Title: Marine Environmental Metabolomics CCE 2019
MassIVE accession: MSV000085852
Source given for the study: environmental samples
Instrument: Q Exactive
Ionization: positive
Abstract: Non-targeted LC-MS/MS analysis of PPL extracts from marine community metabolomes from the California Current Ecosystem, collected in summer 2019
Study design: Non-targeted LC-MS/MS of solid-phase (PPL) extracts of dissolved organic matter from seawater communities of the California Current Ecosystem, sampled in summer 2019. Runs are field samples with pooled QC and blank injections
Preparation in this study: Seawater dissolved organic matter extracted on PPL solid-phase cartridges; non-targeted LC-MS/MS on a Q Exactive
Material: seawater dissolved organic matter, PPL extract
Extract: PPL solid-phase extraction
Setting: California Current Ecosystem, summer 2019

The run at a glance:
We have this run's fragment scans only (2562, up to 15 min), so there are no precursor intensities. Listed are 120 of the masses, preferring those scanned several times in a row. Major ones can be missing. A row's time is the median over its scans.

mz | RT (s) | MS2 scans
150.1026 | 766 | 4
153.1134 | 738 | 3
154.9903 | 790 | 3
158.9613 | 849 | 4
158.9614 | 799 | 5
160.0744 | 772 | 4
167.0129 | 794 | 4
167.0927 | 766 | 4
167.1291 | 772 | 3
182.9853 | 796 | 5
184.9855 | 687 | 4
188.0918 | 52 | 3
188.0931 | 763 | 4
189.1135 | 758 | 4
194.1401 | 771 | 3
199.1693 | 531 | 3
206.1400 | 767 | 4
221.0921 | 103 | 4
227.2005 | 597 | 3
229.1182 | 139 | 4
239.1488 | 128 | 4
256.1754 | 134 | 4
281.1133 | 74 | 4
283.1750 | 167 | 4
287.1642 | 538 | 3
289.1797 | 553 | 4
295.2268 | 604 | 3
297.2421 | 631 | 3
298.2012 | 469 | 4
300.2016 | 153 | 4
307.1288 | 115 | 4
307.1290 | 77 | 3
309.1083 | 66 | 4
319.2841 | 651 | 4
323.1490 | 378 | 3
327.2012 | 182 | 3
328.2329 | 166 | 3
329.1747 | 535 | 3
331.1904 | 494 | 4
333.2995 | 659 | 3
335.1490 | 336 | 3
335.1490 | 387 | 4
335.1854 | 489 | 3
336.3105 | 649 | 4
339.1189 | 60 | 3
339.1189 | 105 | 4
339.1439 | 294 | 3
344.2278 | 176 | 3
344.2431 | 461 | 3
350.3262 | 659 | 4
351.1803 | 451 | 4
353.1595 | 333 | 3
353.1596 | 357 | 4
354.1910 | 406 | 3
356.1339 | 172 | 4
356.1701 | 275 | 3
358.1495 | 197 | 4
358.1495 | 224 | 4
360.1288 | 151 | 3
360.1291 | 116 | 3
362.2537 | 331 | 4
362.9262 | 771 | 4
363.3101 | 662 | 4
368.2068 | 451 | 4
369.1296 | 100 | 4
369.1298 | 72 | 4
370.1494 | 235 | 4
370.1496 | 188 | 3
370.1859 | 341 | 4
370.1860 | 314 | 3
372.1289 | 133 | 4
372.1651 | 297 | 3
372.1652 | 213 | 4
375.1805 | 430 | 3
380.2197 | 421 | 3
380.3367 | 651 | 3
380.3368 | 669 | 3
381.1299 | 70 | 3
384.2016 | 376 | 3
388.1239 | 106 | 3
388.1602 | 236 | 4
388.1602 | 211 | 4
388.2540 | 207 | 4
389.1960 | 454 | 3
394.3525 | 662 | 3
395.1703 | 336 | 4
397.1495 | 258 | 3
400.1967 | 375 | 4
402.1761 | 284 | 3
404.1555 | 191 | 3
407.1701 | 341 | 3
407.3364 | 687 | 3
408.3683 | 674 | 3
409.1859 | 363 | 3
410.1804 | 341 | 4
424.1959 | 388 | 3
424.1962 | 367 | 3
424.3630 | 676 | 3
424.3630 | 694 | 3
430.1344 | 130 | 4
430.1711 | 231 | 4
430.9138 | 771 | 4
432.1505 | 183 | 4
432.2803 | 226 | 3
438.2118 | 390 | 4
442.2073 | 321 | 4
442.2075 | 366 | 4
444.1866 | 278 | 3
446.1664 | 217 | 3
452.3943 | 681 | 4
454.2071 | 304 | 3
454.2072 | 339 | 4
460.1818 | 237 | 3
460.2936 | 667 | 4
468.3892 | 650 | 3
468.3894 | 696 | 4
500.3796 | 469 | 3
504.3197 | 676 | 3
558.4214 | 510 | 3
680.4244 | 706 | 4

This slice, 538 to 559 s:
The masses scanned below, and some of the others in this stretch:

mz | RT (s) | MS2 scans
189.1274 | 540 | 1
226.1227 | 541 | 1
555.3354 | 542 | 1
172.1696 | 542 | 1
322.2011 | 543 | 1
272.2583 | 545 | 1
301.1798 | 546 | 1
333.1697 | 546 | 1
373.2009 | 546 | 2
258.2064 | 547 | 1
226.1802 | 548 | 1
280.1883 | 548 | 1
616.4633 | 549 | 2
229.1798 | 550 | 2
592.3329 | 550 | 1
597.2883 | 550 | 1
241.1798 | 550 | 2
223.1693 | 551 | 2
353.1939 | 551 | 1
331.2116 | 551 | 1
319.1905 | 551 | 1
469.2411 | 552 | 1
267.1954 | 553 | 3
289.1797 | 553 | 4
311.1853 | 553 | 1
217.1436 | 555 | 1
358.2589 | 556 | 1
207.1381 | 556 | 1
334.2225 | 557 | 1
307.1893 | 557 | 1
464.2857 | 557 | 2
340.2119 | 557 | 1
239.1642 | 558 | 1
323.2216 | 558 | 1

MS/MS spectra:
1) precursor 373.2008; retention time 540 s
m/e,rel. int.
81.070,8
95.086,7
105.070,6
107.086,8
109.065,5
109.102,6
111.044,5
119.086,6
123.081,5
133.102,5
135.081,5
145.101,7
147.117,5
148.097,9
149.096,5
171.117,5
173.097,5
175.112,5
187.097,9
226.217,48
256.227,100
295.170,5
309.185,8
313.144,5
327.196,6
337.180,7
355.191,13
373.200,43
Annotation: Mass differences fit H2O to 355.191. Assigned product ions: 355.191 C22H27O4+, 337.180 C22H25O3+, 309.185 C21H25O2+, 187.097 C9H15O4+, 107.086 C8H11+, 81.070 C6H9+. Best ion formula, uncertain: C22H29O5+. Much of the strong signal is not assigned to this ion.

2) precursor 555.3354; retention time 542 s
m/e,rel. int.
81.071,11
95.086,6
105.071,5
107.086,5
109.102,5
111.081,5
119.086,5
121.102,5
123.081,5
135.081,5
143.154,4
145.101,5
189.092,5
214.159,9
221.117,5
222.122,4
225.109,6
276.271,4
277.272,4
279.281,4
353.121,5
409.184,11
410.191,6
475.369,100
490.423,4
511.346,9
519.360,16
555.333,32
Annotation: Mass differences fit HCl to 519.360. Low-mass fragments fit 121.102 C9H13+, 119.086 C9H11+, 109.102 C8H13+, 107.086 C8H11+, 95.086 C7H11+.

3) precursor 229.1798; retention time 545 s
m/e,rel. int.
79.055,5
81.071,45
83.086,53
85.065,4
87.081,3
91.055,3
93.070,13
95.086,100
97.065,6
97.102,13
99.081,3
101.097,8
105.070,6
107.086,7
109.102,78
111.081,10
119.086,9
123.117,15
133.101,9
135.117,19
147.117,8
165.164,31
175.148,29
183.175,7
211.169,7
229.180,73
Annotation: Peaks explained: 109.102 C8H13+, 95.086 C7H11+. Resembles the [M+H-H2O]+ spectrum of Brassylic acid (O=C(O)CCCCCCCCCCCC(=O)O, m/z 227.1642); the precursor differs by +H2. 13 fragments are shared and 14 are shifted. Ion formula C13H25O3+. Suggests two more hydrogens (a reduced form). The formula is firmer than the structure.

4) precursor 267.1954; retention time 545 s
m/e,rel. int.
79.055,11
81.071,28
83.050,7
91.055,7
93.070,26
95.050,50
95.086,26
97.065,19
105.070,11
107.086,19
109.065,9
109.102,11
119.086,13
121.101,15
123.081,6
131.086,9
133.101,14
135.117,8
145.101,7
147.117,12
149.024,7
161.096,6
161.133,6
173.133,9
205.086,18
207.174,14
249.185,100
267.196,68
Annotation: Assigned ions: 249.185 C16H25O2+, 95.050 C6H7O+, 81.071 C6H9+. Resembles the [M+H]+ spectrum of 8-[3-oxo-2-[(E)-pent-2-enyl]cyclopenten-1-yl]octanoic acid (CCC=CCC1=C(CCCCCCCC(=O)O)CCC1=O, m/z 293.2111); the precursor differs by -C2H2. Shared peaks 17, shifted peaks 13. Likely C16H26O3, observed as [M+H]+. The link is tentative.

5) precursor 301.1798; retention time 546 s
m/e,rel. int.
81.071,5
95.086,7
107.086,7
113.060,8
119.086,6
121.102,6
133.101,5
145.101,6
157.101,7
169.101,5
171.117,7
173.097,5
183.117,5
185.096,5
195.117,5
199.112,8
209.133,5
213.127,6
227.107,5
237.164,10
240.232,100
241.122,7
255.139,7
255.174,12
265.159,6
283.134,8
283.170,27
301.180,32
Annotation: Mass differences fit H2O to 283.170, CH2O2 to 255.174, CH2O2 + H2O to 237.164. Fragment formulas: 283.170 C19H23O2+, 255.174 C18H23O+. Composition C19H25O3+; not identified further.

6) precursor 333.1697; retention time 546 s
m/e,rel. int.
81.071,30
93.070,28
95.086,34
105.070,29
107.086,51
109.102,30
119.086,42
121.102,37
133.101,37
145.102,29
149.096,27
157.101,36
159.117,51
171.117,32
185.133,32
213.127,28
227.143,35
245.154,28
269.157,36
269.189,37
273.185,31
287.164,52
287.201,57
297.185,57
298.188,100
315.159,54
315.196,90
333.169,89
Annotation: Mass differences fit H2O to 315.159, CH2O2 to 287.164, C6H10O5 to 171.117. Composition C19H25O5+; not identified further. A better scan would help confirm this. (p = 0.98)

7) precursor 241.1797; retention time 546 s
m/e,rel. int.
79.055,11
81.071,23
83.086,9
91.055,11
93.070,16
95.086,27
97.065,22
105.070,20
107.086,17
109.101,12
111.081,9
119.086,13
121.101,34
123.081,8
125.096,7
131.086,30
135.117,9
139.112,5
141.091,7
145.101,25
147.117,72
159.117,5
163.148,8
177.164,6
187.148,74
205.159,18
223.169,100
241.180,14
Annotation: Mass differences fit H2O to 223.169, 2 H2O to 205.159, 3 H2O to 187.148. Fragments: 223.169 C14H23O2+, 187.148 C14H19+. Tentatively the lipid FA 14:2;O (C14H24O3, [M+H]+). (p = 0.51)

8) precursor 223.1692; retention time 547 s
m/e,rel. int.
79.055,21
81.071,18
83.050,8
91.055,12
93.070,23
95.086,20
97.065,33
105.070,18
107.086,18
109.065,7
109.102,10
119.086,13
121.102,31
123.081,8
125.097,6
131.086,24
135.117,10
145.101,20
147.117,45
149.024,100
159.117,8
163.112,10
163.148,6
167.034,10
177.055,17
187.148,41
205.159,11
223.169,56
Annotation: Appears at about the same time as scan 7, and the two masses fit one molecule, C14H24O3, as [M+H]+ there and [M+H-H2O]+ here. The ion is then C14H23O2+.

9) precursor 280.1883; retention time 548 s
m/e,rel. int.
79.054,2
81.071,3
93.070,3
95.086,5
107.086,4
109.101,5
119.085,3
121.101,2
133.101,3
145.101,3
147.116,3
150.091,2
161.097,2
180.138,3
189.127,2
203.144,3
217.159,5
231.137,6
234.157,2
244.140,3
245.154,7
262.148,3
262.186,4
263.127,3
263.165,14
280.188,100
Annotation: Mass differences fit C3H9NO2 to 189.127. Composition C14H27NNaO3+; not identified further. Another ion of the same compound would help confirm this. (p = 0.98)

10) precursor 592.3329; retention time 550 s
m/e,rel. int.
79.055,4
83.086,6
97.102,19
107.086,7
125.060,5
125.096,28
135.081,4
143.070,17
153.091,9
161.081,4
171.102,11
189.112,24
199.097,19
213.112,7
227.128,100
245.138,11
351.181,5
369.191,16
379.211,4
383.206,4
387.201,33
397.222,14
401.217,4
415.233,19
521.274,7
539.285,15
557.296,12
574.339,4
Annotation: Mass differences fit H2O + NH3 to 557.296. Assigned product ions: 415.233 C21H35O8+, 387.201 C19H31O8+, 227.128 C12H19O4+, 199.097 C10H15O4+, 189.112 C9H17O4+, 125.096 C8H13O+. Best ion formula, uncertain: C28H50NO12+.

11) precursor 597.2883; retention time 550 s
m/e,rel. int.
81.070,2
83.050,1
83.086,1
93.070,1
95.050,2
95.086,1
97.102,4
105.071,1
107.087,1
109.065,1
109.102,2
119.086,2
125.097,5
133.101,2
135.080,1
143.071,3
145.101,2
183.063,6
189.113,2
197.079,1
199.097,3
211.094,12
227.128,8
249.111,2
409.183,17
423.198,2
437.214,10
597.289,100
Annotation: Best ion formula, uncertain: C28H46NaO12+.

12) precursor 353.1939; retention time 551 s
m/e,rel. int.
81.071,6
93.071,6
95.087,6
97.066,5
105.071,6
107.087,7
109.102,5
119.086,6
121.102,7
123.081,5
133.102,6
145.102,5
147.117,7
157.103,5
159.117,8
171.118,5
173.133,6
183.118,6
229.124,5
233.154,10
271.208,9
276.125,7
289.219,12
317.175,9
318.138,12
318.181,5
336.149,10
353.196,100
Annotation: Ion C17H30NaO6+, likely [M+Na]+ of C17H30O6; structure open. Another ion of the same compound would help confirm this. (p = 0.89)

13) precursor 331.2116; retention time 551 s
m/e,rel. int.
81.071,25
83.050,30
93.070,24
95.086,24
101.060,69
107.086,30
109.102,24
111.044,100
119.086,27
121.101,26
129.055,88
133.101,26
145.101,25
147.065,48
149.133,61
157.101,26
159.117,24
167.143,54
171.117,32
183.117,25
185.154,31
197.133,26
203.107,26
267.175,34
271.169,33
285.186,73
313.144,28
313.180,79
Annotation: Comes out with scan 12, and together they fit one molecule, C17H30O6, as [M+Na]+ there and [M+H]+ here. So this ion is probably C17H31O6+.

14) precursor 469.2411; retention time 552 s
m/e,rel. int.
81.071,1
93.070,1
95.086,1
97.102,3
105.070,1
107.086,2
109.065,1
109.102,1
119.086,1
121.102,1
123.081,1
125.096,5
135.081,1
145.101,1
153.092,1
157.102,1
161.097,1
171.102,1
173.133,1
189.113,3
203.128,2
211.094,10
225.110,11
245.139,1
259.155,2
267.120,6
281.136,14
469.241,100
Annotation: Fragments: 281.136 C13H22NaO5+, 225.110 C10H18NaO4+. Best ion formula, uncertain: C22H38NaO9+.

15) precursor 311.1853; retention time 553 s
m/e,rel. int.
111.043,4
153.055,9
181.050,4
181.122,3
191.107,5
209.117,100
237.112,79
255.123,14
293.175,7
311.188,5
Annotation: Mass differences fit C4H8 to 255.123. Peaks explained: 293.175 C17H25O4+, 255.123 C13H19O5+, 237.112 C13H17O4+, 209.117 C12H17O3+, 191.107 C12H15O2+, 153.055 C8H9O3+. Ion C17H27O5+, likely [M+H]+ of C17H26O5; structure open. (p = 0.83)

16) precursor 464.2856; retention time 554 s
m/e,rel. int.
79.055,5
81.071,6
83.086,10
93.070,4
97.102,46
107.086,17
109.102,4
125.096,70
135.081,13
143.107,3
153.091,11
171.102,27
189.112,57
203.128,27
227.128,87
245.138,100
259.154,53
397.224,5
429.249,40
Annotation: Assigned ions: 245.138 C12H21O5+, 227.128 C12H19O4+, 125.096 C8H13O+. Ion C22H42NO9+, likely [M+NH4]+ of C22H38O9; structure open. (p = 1.00).
Ranked candidates for C22H38O9 [M+NH4]+: COC(=O)CCCCCCCC(=O)OCC(O)COC(=O)CCCCCCCC(=O)O (in silico): 0.05; COC(=O)CCCCCCCC(=O)OC(CO)COC(=O)CCCCCCCC(=O)O (in silico): 0.04; COC(=O)CCCCCCCC(=O)OCC(CO)OC(=O)CCCCCCCC(=O)O (in silico): 0.04; not listed: 0.87

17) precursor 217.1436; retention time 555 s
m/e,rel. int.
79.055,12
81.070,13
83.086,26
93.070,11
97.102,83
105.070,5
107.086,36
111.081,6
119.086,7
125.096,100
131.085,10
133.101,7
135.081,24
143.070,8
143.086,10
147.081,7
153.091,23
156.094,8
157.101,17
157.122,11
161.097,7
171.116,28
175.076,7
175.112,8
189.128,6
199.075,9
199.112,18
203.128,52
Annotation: Mass differences fit C2H4O2 to 157.122. Ion C11H21O4+, likely [M+H]+ of C11H20O4; structure open. (p = 0.98).
Ranked candidates for C11H20O4 [M+H]+: Dimethyl azelate, COC(=O)CCCCCCCC(=O)OC: 0.16; azelaic acid monoethyl ester, CCOC(=O)CCCCCCCC(=O)O: 0.07; 10-Methoxy-10-oxodecanoic acid, COC(=O)CCCCCCCCC(=O)O: 0.06; not listed: 0.71

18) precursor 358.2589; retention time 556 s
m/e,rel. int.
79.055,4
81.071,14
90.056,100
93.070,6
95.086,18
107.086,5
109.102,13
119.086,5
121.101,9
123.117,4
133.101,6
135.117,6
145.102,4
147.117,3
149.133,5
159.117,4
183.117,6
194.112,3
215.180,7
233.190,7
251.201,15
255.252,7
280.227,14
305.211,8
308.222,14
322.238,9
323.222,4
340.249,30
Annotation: Peaks explained: 340.249 C19H34NO4+, 251.201 C16H27O2+, 95.086 C7H11+, 90.056 C3H8NO2+. Ion C19H36NO5+, likely [M+H]+ of C19H35NO5; structure open. (p = 0.97) Likely class: Carboxylic acids and derivatives.

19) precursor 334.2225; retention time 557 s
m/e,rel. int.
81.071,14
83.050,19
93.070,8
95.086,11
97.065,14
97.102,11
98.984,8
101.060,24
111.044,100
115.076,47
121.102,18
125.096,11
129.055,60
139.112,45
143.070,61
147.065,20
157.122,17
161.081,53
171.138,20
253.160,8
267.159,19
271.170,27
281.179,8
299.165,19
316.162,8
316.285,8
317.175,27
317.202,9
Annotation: Assigned product ions: 161.081 C7H13O4+, 143.070 C7H11O3+, 129.055 C6H9O3+, 111.044 C6H7O2+. Ion C16H32NO6+, likely [M+NH4]+ of C16H28O6; structure open. (p = 0.97)

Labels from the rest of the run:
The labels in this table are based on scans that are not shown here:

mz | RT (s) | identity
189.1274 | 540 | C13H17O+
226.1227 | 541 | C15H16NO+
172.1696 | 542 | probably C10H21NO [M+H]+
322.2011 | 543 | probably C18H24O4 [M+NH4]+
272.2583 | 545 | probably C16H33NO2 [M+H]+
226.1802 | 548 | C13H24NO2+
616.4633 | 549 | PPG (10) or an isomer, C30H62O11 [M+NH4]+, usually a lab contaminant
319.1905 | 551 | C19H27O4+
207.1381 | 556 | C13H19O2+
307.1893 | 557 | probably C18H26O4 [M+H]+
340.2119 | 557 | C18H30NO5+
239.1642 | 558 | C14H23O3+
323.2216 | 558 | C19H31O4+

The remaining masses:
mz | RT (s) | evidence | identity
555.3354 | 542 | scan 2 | not assigned
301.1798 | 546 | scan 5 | probably C19H25O3+
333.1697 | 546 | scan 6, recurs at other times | probably C19H25O5+ (perhaps background, or a peak's tail)
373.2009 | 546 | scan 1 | tentatively C22H29O5+ (the spectrum may be mixed)
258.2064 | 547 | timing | probably [M+NH4]+ of the molecule that gives 241.1798 (tentatively FA 14:2;O)
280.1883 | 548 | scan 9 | probably C14H27NNaO3+
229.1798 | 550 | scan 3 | C13H25O3+
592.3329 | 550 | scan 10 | tentatively C28H50NO12+
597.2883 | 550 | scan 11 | tentatively C28H46NaO12+
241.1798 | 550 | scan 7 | tentatively FA 14:2;O, C14H24O3 [M+H]+
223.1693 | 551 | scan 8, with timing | probably [M+H-H2O]+ of the molecule that gives 241.1798 (tentatively FA 14:2;O)
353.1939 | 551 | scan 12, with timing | probably [M+Na]+ of the molecule that gives 331.2116 (C17H30O6)
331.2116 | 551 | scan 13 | probably C17H30O6 [M+H]+
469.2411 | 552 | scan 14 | tentatively C22H38NaO9+
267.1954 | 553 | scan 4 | probably C16H26O3 [M+H]+
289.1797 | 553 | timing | probably [M+H-H2O]+ of the molecule that gives 307.1893 (C18H26O4)
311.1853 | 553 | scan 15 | probably C17H26O5 [M+H]+
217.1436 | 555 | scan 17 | probably C11H20O4 [M+H]+
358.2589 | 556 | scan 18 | probably C19H35NO5 [M+H]+
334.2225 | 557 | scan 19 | probably C16H28O6 [M+NH4]+
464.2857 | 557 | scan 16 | probably C22H38O9 [M+NH4]+

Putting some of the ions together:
- At 550 s, 3 masses probably come from one molecule, tentatively FA 14:2;O (C14H24O3): 241.1798 [M+H]+, 258.2064 [M+NH4]+ and 223.1693 [M+H-H2O]+.
- At 551 s, 2 masses probably come from one molecule, C17H30O6: 331.2116 [M+H]+ and 353.1939 [M+Na]+.
- At 557 s, 2 masses probably come from one molecule, C18H26O4: 307.1893 [M+H]+ and 289.1797 [M+H-H2O]+.